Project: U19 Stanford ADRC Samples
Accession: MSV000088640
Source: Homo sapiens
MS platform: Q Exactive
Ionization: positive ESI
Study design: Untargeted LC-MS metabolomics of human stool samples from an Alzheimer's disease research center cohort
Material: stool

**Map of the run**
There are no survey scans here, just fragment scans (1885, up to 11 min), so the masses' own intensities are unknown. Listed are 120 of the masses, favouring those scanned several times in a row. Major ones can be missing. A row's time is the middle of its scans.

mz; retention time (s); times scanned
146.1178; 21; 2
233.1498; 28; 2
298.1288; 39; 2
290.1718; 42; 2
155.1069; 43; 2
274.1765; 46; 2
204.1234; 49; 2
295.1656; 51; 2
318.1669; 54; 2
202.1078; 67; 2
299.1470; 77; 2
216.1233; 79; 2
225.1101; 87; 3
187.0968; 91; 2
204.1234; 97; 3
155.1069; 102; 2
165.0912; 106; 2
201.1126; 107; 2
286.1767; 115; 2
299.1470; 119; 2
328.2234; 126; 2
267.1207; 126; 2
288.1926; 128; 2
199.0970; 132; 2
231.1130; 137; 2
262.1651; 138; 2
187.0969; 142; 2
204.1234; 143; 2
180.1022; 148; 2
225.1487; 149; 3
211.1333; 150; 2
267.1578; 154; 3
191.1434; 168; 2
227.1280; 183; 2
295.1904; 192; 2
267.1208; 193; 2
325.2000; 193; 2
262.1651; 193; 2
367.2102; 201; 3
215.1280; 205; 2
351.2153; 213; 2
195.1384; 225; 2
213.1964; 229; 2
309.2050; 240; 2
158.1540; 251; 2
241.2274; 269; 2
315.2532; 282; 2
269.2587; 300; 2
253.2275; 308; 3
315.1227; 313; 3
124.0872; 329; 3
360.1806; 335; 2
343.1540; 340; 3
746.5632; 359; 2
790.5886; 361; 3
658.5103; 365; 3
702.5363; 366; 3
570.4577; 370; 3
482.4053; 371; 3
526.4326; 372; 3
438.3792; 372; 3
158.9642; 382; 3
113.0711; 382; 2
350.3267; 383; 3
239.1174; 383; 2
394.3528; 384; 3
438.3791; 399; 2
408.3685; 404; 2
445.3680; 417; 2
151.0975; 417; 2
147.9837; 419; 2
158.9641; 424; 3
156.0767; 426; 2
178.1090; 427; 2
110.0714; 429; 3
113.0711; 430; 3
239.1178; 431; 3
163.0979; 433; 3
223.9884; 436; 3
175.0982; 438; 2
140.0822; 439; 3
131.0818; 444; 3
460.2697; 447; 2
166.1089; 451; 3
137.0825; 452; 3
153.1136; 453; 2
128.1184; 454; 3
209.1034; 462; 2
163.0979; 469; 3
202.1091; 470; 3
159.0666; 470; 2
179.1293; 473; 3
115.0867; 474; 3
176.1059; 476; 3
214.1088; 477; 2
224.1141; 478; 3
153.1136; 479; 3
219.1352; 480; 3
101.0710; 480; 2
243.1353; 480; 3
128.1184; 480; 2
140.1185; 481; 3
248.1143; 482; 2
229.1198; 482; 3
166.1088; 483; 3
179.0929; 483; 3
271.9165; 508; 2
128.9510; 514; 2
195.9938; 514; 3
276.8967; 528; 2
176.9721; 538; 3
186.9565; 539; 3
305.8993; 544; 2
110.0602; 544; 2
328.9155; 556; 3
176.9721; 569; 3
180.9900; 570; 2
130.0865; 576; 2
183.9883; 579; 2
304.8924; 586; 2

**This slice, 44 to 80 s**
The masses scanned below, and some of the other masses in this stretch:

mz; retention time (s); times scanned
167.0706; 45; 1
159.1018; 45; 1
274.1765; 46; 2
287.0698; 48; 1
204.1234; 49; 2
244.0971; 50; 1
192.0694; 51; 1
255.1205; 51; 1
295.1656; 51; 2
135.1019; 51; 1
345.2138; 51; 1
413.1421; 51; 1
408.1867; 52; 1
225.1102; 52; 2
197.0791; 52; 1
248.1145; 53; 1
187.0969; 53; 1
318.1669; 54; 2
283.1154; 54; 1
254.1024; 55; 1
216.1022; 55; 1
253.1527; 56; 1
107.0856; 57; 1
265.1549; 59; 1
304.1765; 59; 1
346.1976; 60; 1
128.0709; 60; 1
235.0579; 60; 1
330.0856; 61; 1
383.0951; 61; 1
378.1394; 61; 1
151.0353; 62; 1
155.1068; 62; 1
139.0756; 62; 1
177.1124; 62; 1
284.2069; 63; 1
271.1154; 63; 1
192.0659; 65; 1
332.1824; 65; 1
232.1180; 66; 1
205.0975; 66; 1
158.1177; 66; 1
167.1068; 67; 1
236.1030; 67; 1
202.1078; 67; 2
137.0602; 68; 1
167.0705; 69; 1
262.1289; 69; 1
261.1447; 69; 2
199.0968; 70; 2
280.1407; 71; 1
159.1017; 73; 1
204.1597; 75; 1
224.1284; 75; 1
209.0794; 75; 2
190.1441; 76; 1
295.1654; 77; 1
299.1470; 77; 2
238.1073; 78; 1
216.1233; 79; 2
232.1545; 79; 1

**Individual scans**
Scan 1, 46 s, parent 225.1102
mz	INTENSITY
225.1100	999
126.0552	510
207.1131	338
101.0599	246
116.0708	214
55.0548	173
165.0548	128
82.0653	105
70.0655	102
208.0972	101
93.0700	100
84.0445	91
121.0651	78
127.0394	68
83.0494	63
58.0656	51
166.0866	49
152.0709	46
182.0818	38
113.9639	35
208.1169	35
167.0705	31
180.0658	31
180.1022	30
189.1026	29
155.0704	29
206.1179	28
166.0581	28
Low-mass fragments fit 155.0704 C8H11O3+, 152.0709 C8H10NO2+, 116.0708 C5H10NO2+, 101.0599 C5H9O2+, 93.0700 C7H9+, 83.0494 C5H7O+, 82.0653 C5H8N+, 70.0655 C4H8N+, 58.0656 C3H8N+, 55.0548 C4H7+. Often a marker: 70.0655 (proline immonium); isomers are possible.

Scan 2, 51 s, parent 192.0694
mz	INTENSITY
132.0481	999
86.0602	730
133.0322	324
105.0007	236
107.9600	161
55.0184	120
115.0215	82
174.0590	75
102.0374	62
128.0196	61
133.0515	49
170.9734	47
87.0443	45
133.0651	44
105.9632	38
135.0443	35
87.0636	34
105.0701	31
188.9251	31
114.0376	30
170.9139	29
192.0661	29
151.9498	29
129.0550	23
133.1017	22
[M+H]+ of C7H13NO3S, probably 3-(2-acetamidoethylsulfanyl)propanoic acid, CC(=O)NCCSCCC(=O)O. Likely class: Carboxylic acids and derivatives.
Assigned peaks:
174.0590 C7H12NO2S+
133.0322 C5H9O2S+ (*CCSCCC(=O)O)
132.0481 C5H10NOS+ (*CSCCNC(C)=O)
115.0215 C5H7OS+
105.0007 C3H5O2S+
102.0374 C4H8NS+
87.0443 C4H7O2+
86.0602 C4H8NO+ (*CCNC(C)=O)
55.0184 C3H3O+
Candidates for C7H13NO3S [M+H]+, with the chance of each:
3-(2-acetamidoethylsulfanyl)propanoic acid, CC(=O)NCCSCCC(=O)O (0.71)
other (0.29)

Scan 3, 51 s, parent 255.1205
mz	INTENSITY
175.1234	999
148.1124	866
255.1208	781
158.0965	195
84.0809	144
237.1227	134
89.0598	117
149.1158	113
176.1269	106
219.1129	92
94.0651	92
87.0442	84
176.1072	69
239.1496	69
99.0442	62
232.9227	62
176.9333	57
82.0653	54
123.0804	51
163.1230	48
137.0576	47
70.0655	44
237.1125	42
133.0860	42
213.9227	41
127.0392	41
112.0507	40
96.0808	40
Low-mass fragments fit 158.0965 C11H12N+, 148.1124 C10H14N+, 99.0442 C5H7O2+, 94.0651 C6H8N+, 89.0598 C4H9O2+, 87.0442 C4H7O2+, 84.0809 C5H10N+, 82.0653 C5H8N+.

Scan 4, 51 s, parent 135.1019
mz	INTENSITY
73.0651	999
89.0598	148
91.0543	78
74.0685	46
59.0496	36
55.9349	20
[M+H]+ of C6H14O3; a weak lead is 2-(2-Ethoxyethoxy)ethanol, CCOCCOCCO or something close to it. Likely class: Organooxygen compounds.
Assigned peaks:
89.0598 C4H9O2+
73.0651 C4H9O+
Candidates for C6H14O3 [M+H]+, with the chance of each:
2-(2-Ethoxyethoxy)ethanol, CCOCCOCCO (0.48)
other (0.52)

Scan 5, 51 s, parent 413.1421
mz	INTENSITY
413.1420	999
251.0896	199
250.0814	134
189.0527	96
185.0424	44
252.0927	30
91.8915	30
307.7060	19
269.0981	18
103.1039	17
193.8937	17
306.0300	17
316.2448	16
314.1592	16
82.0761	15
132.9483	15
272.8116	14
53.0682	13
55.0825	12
Ion C17H26NaO10+, likely [M+Na]+ of C17H26O10; structure open. This scan alone may not settle the call.
Assigned peaks:
413.1420 C17H26NaO10+ precursor
251.0896 C11H16NaO5+
250.0814 C11H15NaO5+•
189.0527 C9H10NaO3+
185.0424 C6H10NaO5+
Candidates for C17H26O10 [M+Na]+, with the chance of each:
COc1cc(CC(O)CO)cc(OC)c1OC1OC(CO)C(O)C(O)C1O (0.46)
other (0.54)

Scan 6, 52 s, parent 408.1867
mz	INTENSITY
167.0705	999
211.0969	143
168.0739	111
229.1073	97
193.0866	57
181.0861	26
Comes out with scan 5, and the two masses fit one molecule, C17H26O10, as [M+Na]+ there and [M+NH4]+ here. [M+NH4]+ of C17H26O10; a weak lead is COc1cc(CC(O)CO)cc(OC)c1OC1OC(CO)C(O)C(O)C1O or something close to it.
Assigned peaks:
229.1073 C11H17O5+
211.0969 C11H15O4+
193.0866 C11H13O3+
167.0705 C9H11O3+

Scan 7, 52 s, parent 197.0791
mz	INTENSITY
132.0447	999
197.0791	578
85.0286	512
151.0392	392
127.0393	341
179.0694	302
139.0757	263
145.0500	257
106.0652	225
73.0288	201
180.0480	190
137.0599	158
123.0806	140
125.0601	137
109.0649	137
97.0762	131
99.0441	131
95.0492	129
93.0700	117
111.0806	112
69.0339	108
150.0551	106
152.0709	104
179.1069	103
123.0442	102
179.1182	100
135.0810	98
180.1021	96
Neutral losses: H2O to 179.0694. Low-mass fragments fit 152.0709 C8H10NO2+, 127.0393 C6H7O3+, 125.0601 C7H9O2+, 123.0806 C8H11O+, 123.0442 C7H7O2+, 111.0806 C7H11O+, 109.0649 C7H9O+, 106.0652 C7H8N+, 99.0441 C5H7O2+, 95.0492 C6H7O+, 93.0700 C7H9+, 85.0286 C4H5O2+, 73.0288 C3H5O2+, 69.0339 C4H5O+.

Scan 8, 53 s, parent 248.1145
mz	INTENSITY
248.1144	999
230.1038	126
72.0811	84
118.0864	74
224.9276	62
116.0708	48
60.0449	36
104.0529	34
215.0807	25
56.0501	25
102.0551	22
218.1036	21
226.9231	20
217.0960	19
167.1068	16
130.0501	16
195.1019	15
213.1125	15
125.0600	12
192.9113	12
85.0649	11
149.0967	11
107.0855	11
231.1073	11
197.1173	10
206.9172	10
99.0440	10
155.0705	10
Tentative composition C11H14N5O2+.
Assigned peaks:
248.1144 C11H14N5O2+ precursor
230.1038 C11H12N5O+
218.1036 C10H12N5O+
217.0960 C10H11N5O+•
215.0807 C10H9N5O+•
125.0600 C7H9O2+
116.0708 C5H10NO2+
107.0855 C8H11+
102.0551 C4H8NO2+
99.0440 C5H7O2+
85.0649 C5H9O+
72.0811 C4H10N+
60.0449 C2H6NO+
56.0501 C3H6N+

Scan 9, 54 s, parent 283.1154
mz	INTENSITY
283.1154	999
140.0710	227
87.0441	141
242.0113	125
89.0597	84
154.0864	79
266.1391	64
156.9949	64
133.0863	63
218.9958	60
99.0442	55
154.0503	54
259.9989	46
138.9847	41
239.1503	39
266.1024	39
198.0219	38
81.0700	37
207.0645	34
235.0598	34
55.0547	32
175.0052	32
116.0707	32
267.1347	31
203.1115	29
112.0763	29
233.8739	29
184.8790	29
Tentative composition C12H20NaO6+. This ion alone may not settle the call.

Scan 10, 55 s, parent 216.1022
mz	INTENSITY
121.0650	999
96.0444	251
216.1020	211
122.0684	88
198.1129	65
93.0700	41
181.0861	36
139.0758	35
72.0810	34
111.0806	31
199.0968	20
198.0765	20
Tentative composition C13H14NO2+.
Assigned peaks:
216.1020 C13H14NO2+ precursor
121.0650 C8H9O+
96.0444 C5H6NO+
93.0700 C7H9+

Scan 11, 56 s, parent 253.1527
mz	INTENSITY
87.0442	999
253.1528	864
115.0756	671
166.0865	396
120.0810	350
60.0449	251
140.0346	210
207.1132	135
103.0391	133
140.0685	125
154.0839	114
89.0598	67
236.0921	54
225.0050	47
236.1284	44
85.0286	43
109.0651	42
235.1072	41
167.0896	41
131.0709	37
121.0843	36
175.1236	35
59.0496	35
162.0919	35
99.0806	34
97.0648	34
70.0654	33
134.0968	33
Ion C11H22N2NaO3+, likely [M+Na]+ of C11H22N2O3; structure open. This scan alone may not settle the call.
Assigned peaks:
253.1528 C11H22N2NaO3+ precursor
166.0865 C9H12NO2+
154.0839 C6H13NNaO2+
140.0685 C5H11NNaO2+
120.0810 C8H10N+
115.0756 C6H11O2+
109.0651 C7H9O+
103.0391 C4H7O3+
87.0442 C4H7O2+
85.0286 C4H5O2+
60.0449 C2H6NO+

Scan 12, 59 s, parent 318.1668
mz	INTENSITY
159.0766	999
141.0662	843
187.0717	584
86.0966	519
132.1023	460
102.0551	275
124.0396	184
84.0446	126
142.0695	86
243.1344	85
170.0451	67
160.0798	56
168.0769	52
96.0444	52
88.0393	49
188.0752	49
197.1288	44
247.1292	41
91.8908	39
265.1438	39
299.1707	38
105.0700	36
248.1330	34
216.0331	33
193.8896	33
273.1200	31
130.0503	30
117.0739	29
[M+H]+ of C13H23N3O6; a weak lead is Gly-Glu-Leu, CC(C)CC(NC(=O)C(CCC(=O)O)NC(=O)CN)C(=O)O or something close to it. Likely class: Carboxylic acids and derivatives.
Assigned peaks:
247.1292 C10H19N2O5+
243.1344 C11H19N2O4+
197.1288 C10H17N2O2+
187.0717 C7H11N2O4+
170.0451 C7H8NO4+
168.0769 C7H10N3O2+
159.0766 C6H11N2O3+
141.0662 C6H9N2O2+
132.1023 C6H14NO2+
124.0396 C6H6NO2+
102.0551 C4H8NO2+
96.0444 C5H6NO+
88.0393 C3H6NO2+
86.0966 C5H12N+
84.0446 C4H6NO+
Candidates for C13H23N3O6 [M+H]+, with the chance of each:
Gly-Glu-Leu, CC(C)CC(NC(=O)C(CCC(=O)O)NC(=O)CN)C(=O)O (0.33)
Gly-Glu-Ile, CCC(C)C(NC(=O)C(CCC(=O)O)NC(=O)CN)C(=O)O (0.09)
other (0.58)

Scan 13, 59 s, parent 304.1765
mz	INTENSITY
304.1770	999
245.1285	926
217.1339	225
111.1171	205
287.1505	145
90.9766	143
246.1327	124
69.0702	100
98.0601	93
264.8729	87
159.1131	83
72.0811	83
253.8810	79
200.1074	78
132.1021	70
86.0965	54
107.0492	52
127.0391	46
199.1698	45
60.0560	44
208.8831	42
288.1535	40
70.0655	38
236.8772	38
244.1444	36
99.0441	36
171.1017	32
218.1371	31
[M+H]+ of C15H21N5O2; probably N=C(N)NCCCC1NC(=O)C(Cc2ccccc2)NC1=O or a near isomer. Likely class: Carboxylic acids and derivatives.
Assigned peaks:
304.1770 C15H22N5O2+ precursor
287.1505 C15H19N4O2+
245.1285 C14H17N2O2+
217.1339 C13H17N2O+
200.1074 C13H14NO+
159.1131 C7H15N2O2+
132.1021 C6H14NO2+
111.1171 C8H15+
107.0492 C7H7O+
98.0601 C5H8NO+
86.0965 C5H12N+
72.0811 C4H10N+
70.0655 C4H8N+
69.0702 C5H9+

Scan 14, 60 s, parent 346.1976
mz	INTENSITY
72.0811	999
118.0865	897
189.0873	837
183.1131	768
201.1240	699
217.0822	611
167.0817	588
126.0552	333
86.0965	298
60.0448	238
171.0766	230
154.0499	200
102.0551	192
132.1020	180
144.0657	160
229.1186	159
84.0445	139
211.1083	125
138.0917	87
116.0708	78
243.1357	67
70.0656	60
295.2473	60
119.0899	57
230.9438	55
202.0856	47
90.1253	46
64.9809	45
[M+H]+ of C15H27N3O6; a weak lead is Glu-Val-Val, CC(C)C(NC(=O)C(NC(=O)C(N)CCC(=O)O)C(C)C)C(=O)O or something close to it. Likely class: Polypeptides.
Assigned peaks:
229.1186 C10H17N2O4+
217.0822 C8H13N2O5+
211.1083 C10H15N2O3+
201.1240 C9H17N2O3+
189.0873 C7H13N2O4+
183.1131 C9H15N2O2+
171.0766 C7H11N2O3+
167.0817 C8H11N2O2+
154.0499 C7H8NO3+
144.0657 C6H10NO3+
138.0917 C8H12NO+
132.1020 C6H14NO2+
126.0552 C6H8NO2+
118.0865 C5H12NO2+
116.0708 C5H10NO2+
102.0551 C4H8NO2+
86.0965 C5H12N+
84.0445 C4H6NO+
72.0811 C4H10N+
70.0656 C4H8N+
60.0448 C2H6NO+

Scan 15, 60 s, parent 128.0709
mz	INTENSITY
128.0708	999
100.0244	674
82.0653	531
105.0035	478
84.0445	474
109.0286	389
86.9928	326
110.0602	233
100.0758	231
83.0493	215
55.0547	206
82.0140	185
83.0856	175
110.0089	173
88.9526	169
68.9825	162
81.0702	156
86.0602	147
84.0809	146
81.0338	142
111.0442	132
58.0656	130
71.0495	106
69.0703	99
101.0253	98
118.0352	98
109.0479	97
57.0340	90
Composition C6H10NO2+; not identified further.

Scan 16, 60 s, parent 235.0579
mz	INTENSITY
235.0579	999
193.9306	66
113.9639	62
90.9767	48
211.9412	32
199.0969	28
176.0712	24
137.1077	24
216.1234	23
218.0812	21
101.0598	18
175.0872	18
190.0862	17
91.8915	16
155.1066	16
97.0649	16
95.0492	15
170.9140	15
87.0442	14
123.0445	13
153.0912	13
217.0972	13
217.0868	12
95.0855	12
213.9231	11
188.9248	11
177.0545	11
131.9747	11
Tentative composition C10H12NaO5+. This scan alone may not settle the call.

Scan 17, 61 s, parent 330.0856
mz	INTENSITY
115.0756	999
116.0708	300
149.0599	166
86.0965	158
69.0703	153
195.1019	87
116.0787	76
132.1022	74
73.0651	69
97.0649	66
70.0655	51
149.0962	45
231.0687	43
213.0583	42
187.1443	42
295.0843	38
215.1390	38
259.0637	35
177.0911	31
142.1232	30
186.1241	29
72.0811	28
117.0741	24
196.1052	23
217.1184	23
Tentative composition C10H20NO9S+. This ion alone may not settle the call.
Assigned peaks:
149.0962 C10H13O+
149.0599 C9H9O2+
115.0756 C6H11O2+
97.0649 C6H9O+
73.0651 C4H9O+
69.0703 C5H9+

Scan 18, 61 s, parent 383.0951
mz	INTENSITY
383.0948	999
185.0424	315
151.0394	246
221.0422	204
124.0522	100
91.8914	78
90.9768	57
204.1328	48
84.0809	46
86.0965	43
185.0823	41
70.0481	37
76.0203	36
Neutral losses: C6H10O5 to 221.0422. Low-mass fragments fit 86.0965 C5H12N+, 84.0809 C5H10N+.

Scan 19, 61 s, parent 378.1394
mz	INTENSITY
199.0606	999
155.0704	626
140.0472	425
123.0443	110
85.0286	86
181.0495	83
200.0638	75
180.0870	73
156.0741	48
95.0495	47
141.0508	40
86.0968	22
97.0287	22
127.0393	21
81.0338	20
Glucosyringic acid, COc1cc(C(=O)O)cc(OC)c1OC1OC(CO)C(O)C(O)C1O or a close isomer (C15H20O10, [M+NH4]+). Likely class: Tannins.
Assigned peaks:
199.0606 C9H11O5+
181.0495 C9H9O4+
180.0870 C6H14NO5+
155.0704 C8H11O3+
140.0472 C7H8O3+•
123.0443 C7H7O2+
95.0495 C6H7O+
85.0286 C4H5O2+
Candidates for C15H20O10 [M+NH4]+, with the chance of each:
Glucosyringic acid, COc1cc(C(=O)O)cc(OC)c1OC1OC(CO)C(O)C(O)C1O (0.40)
Benzoic acid + 1O, 2MeO, O-Hex, COc1cc(C(=O)OC2OC(CO)C(O)C(O)C2O)cc(OC)c1O (0.12)
other (0.48)

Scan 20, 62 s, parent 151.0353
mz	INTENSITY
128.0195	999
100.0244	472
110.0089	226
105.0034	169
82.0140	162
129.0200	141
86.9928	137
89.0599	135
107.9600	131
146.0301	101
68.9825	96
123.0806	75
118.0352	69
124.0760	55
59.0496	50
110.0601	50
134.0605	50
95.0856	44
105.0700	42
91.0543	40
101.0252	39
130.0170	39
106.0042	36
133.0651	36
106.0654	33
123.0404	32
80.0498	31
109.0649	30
Reads as magnesium adduct ion (MgC5H7N2O2+).

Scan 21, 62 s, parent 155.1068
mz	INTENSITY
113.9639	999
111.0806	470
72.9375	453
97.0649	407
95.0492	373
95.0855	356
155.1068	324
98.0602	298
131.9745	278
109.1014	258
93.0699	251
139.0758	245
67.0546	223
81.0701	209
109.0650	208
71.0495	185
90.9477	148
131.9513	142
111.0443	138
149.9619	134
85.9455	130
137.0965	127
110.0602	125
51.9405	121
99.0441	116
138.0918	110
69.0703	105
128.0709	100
Ion C9H15O2+, likely [M+H]+ of C9H14O2; structure open.
Assigned peaks:
155.1068 C9H15O2+ precursor
139.0758 C8H11O2+
137.0965 C9H13O+
111.0806 C7H11O+
111.0443 C6H7O2+
109.1014 C8H13+
109.0650 C7H9O+
99.0441 C5H7O2+
97.0649 C6H9O+
95.0855 C7H11+
95.0492 C6H7O+
93.0699 C7H9+
81.0701 C6H9+
71.0495 C4H7O+
69.0703 C5H9+
67.0546 C5H7+

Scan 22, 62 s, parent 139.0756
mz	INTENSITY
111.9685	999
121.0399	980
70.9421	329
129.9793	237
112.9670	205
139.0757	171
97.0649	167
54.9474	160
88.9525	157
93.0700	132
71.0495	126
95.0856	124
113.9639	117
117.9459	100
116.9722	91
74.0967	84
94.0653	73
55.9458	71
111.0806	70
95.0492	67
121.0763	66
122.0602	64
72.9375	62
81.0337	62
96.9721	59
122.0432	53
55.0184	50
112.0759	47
Composition C8H11O2+; not identified further. This scan alone may not settle the call. Much of the strong signal is not assigned to this ion.

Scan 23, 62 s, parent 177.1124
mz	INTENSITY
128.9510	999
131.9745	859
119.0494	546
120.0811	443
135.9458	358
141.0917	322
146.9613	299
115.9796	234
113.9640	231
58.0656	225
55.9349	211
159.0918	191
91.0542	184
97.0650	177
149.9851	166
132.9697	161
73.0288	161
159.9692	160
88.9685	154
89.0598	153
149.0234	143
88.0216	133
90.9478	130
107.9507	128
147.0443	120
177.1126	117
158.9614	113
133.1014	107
Neutral losses: 2 H2O to 141.0917. Low-mass fragments fit 120.0811 C8H10N+, 89.0598 C4H9O2+, 73.0288 C3H5O2+, 58.0656 C3H8N+. Often a marker: 120.0811 (phenylalanine immonium), 89.0598 (polyethylene glycol unit); isomers are possible.

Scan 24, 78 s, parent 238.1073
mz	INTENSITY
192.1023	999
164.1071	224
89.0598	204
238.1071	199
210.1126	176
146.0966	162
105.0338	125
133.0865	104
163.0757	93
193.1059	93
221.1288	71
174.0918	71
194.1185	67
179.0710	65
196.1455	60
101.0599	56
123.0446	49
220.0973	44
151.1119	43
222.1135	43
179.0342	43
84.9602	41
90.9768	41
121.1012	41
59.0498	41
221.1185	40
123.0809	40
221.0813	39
Composition C12H16NO4+; not identified further. Likely class: Carboxylic acids and derivatives.
Assigned peaks:
238.1071 C12H16NO4+ precursor
220.0973 C12H14NO3+
210.1126 C11H16NO3+
194.1185 C11H16NO2+
192.1023 C11H14NO2+
179.0710 C10H11O3+
179.0342 C9H7O4+
174.0918 C11H12NO+
164.1071 C10H14NO+
163.0757 C10H11O2+
151.1119 C10H15O+
146.0966 C10H12N+
133.0865 C6H13O3+
123.0809 C8H11O+
123.0446 C7H7O2+
121.1012 C9H13+
105.0338 C7H5O+
101.0599 C5H9O2+
89.0598 C4H9O2+
59.0498 C3H7O+

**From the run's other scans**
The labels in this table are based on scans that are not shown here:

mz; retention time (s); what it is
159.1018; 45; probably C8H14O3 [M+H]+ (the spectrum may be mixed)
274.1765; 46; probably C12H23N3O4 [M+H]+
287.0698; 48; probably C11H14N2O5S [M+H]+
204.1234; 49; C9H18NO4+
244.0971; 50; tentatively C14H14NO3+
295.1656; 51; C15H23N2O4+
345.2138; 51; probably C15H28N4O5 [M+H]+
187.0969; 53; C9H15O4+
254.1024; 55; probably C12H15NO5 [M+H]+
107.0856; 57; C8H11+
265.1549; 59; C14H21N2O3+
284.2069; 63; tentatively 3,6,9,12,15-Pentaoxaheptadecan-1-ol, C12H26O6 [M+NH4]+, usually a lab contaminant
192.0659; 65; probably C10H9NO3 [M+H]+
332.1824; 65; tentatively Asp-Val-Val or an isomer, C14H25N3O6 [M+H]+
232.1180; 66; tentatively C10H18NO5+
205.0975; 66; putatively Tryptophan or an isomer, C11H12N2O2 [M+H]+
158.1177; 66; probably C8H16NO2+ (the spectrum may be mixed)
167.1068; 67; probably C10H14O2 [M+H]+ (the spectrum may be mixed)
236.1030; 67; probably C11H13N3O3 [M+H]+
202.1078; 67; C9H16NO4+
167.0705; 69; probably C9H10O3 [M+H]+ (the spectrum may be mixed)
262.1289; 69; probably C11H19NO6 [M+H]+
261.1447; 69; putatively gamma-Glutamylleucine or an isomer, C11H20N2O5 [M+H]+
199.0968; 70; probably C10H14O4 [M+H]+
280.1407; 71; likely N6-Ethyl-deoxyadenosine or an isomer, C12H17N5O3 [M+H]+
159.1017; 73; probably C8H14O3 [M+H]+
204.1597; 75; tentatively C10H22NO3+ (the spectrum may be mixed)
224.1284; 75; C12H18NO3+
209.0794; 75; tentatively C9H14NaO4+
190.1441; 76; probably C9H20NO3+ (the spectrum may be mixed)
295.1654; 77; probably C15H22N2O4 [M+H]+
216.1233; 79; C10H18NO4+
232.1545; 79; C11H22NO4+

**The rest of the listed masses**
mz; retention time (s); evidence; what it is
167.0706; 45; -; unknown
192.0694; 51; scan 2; likely 3-(2-acetamidoethylsulfanyl)propanoic acid, C7H13NO3S [M+H]+
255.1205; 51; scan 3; unknown
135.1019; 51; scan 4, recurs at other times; tentatively 2-(2-Ethoxyethoxy)ethanol or an isomer, C6H14O3 [M+H]+, usually a lab contaminant (perhaps background, or a peak's tail)
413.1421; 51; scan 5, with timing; probably [M+Na]+ of the molecule that gives 408.1867 (tentatively COc1cc(CC(O)CO)cc(OC)c1OC1OC(CO)C(O)C(O)C1O or an isomer)
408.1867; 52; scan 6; tentatively COc1cc(CC(O)CO)cc(OC)c1OC1OC(CO)C(O)C(O)C1O or an isomer, C17H26O10 [M+NH4]+
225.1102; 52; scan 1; unknown
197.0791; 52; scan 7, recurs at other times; unknown (perhaps background, or a peak's tail)
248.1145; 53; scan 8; tentatively C11H14N5O2+
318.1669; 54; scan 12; tentatively Gly-Glu-Leu or an isomer, C13H23N3O6 [M+H]+
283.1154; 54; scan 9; tentatively C12H20NaO6+
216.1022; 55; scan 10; tentatively C13H14NO2+
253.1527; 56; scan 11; probably C11H22N2O3 [M+Na]+
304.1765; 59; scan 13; likely N=C(N)NCCCC1NC(=O)C(Cc2ccccc2)NC1=O or an isomer, C15H21N5O2 [M+H]+
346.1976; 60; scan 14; tentatively Glu-Val-Val or an isomer, C15H27N3O6 [M+H]+
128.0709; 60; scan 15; probably C6H10NO2+
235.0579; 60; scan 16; tentatively C10H12NaO5+
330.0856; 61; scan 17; tentatively C10H20NO9S+
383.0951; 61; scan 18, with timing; probably [M+Na]+ of the molecule that gives 378.1394 (Glucosyringic acid or an isomer)
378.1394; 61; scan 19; Glucosyringic acid or an isomer, C15H20O10 [M+NH4]+
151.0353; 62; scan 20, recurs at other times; probably a magnesium adduct ion (perhaps background, or a peak's tail)
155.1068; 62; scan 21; probably C9H14O2 [M+H]+
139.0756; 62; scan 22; probably C8H11O2+ (the spectrum may be mixed)
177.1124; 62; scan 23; unknown
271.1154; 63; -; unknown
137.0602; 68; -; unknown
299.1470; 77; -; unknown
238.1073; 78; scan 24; C12H16NO4+

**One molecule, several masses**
- At 52 s, 2 masses probably come from one molecule, tentatively COc1cc(CC(O)CO)cc(OC)c1OC1OC(CO)C(O)C(O)C1O or an isomer (C17H26O10): 408.1867 [M+NH4]+ and 413.1421 [M+Na]+.
- At 61 s, 2 masses probably come from one molecule, Glucosyringic acid or an isomer (C15H20O10): 378.1394 [M+NH4]+ and 383.0951 [M+Na]+.